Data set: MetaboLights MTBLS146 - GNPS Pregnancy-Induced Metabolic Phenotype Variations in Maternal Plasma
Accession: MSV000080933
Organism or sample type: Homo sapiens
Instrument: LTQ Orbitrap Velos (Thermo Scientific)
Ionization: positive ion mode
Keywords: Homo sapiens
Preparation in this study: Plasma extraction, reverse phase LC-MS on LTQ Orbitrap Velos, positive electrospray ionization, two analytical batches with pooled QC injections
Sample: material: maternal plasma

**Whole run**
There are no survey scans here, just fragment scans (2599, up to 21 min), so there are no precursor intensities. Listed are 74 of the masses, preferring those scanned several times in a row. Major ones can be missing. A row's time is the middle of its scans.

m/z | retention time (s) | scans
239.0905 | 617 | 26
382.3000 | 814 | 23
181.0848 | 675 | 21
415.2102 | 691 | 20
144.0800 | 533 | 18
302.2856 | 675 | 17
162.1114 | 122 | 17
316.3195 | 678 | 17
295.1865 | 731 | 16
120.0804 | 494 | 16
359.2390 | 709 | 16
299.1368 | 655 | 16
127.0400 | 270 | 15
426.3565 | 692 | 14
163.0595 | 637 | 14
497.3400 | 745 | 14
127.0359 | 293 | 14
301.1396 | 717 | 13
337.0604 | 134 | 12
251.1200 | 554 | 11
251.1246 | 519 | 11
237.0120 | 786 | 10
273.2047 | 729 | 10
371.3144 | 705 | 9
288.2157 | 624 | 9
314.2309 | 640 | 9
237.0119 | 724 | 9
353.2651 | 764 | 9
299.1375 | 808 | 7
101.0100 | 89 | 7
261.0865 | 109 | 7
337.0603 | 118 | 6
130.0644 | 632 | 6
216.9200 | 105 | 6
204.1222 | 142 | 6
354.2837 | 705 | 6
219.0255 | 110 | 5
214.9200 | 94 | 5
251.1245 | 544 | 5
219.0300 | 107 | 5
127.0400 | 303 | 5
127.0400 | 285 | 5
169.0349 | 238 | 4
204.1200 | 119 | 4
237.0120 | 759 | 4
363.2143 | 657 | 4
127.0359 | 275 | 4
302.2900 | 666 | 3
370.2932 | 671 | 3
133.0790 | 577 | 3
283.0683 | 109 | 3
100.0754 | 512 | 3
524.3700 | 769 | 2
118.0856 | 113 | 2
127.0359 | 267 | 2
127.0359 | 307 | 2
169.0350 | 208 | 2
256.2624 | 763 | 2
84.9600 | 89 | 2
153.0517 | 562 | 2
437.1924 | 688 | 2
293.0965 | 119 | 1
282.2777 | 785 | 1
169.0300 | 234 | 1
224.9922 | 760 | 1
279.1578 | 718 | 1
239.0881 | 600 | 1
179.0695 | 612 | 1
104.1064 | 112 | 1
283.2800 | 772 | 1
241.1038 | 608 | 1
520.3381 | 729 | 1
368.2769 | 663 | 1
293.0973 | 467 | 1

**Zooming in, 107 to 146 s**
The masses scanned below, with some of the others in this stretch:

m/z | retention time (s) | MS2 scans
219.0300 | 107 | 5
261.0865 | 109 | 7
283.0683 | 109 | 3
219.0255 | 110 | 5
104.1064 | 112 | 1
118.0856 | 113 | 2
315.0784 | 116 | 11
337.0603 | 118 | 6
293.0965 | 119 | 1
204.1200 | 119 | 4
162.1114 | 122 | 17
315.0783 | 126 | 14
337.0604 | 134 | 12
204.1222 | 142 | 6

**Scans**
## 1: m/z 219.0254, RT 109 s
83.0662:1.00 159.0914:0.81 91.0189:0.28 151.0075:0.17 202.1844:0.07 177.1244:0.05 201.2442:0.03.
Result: Reads as inorganic or metal-containing ion. A better scan would help confirm this. Estimated probability 0.77.

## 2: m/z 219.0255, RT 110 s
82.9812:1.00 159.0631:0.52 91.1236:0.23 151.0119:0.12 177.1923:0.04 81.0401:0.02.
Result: Reads as inorganic or metal-containing ion. A better scan would help confirm this. Estimated probability 0.78.

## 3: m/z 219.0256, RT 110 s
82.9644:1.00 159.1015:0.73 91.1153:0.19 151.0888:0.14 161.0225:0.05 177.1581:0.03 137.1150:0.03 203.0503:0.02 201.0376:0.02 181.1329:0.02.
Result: Reads as inorganic or metal-containing ion. A better scan would help confirm this. Estimated probability 0.77.

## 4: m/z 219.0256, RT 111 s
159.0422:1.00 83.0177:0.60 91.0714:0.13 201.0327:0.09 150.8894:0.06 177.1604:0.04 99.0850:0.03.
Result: Reads as inorganic or metal-containing ion. A better scan would help confirm this. Estimated probability 0.77.

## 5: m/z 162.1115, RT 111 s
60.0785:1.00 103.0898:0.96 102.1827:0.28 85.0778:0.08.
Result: Ion formula probably C7H16NO3+. A better scan would help confirm this. Some main peaks are unassigned, so the spectrum may be mixed.

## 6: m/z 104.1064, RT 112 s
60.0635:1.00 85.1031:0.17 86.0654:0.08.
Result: Ion formula probably C5H14NO+. Some main peaks are unassigned, so the spectrum may be mixed.

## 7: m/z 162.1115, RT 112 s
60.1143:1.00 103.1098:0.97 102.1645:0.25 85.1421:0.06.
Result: Ion formula probably C7H16NO3+. A better scan would help confirm this. Some main peaks are unassigned, so the spectrum may be mixed.

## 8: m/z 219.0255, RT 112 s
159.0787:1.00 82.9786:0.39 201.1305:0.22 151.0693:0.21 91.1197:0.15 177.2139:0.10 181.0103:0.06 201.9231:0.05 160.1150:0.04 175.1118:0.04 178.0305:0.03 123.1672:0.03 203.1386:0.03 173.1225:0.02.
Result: Reads as inorganic or metal-containing ion. A better scan would help confirm this. Estimated probability 0.76.

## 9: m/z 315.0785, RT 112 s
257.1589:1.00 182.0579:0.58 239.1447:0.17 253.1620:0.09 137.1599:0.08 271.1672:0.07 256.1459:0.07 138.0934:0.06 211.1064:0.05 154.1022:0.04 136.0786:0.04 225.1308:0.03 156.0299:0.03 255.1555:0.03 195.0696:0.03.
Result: Ion formula probably C10H16N2NaO8+. A better scan would help confirm this. Some main peaks are unassigned, so the spectrum may be mixed.

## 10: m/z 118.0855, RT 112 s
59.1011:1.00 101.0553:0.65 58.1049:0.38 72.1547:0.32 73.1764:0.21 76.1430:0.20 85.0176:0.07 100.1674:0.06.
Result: Ion formula probably C5H12NO2+. A better scan would help confirm this. Some main peaks are unassigned, so the spectrum may be mixed.

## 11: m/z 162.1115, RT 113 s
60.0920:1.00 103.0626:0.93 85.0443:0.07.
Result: The ion is C7H16NO3+. A better scan would help confirm this. Some main peaks are unassigned, so the spectrum may be mixed.

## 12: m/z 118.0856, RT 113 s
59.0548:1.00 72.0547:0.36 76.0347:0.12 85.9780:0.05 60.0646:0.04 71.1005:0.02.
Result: Ion formula probably C5H12NO2+. A better scan would help confirm this. Some main peaks are unassigned, so the spectrum may be mixed.

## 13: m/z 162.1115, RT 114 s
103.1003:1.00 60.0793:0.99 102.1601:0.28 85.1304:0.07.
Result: Ion formula probably C7H16NO3+. Estimated probability 0.64.
Fragment ions:
m/z 60.0793 C3H10N+ loss of C4H6O3

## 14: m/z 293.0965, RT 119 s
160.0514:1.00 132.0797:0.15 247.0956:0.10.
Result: The ion is C10H17N2O8+. A better scan would help confirm this.

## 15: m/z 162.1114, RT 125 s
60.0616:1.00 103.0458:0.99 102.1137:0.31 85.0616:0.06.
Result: Ion formula probably C7H16NO3+. A better scan would help confirm this. Some main peaks are unassigned, so the spectrum may be mixed.

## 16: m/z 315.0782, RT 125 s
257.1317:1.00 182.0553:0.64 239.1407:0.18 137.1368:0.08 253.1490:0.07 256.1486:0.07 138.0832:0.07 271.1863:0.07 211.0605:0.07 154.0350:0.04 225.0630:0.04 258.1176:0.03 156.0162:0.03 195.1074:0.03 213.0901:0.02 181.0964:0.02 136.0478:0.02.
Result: Ion formula probably C10H16N2NaO8+. A better scan would help confirm this. Some main peaks are unassigned, so the spectrum may be mixed.

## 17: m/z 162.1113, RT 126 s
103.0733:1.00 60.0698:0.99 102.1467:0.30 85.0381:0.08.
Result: Ion formula probably C7H16NO3+. A better scan would help confirm this. Some main peaks are unassigned, so the spectrum may be mixed.

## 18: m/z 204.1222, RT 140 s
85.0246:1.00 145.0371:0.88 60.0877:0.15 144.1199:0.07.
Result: Ion formula probably C9H18NO4+. Some main peaks are unassigned, so the spectrum may be mixed.

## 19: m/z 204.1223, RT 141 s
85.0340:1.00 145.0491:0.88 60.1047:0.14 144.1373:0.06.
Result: Ion formula probably C9H18NO4+. Some main peaks are unassigned, so the spectrum may be mixed.

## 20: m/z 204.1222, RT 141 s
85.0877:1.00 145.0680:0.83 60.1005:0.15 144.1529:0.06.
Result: The ion is C9H18NO4+. A better scan would help confirm this. Estimated probability 0.90.

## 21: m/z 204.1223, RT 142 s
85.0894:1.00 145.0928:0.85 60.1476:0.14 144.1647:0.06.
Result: The ion is C9H18NO4+. A better scan would help confirm this. Estimated probability 0.94.

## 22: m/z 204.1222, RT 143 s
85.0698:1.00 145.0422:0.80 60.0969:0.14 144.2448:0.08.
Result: The ion is C9H18NO4+. A better scan would help confirm this. Some main peaks are unassigned, so the spectrum may be mixed.

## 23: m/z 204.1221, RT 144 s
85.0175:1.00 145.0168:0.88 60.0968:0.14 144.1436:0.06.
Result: The ion is C9H18NO4+. A better scan would help confirm this. Some main peaks are unassigned, so the spectrum may be mixed.

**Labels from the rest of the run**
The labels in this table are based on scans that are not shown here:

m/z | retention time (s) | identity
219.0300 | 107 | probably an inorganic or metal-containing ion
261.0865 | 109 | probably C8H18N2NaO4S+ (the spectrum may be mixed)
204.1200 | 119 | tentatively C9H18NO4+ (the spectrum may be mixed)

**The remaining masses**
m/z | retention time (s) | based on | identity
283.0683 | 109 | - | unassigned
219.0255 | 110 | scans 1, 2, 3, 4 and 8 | probably an inorganic or metal-containing ion
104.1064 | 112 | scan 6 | tentatively C5H14NO+ (the spectrum may be mixed)
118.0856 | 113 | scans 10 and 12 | tentatively C5H12NO2+ (the spectrum may be mixed)
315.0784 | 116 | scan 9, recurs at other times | tentatively C10H16N2NaO8+ (the spectrum may be mixed) (perhaps background, or a peak's tail)
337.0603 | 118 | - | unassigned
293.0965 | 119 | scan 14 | probably C10H17N2O8+
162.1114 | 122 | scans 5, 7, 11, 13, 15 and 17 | tentatively C7H16NO3+ (the spectrum may be mixed)
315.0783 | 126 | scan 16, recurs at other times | tentatively C10H16N2NaO8+ (the spectrum may be mixed) (perhaps background, or a peak's tail)
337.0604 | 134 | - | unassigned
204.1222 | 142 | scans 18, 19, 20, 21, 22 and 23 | tentatively C9H18NO4+ (the spectrum may be mixed)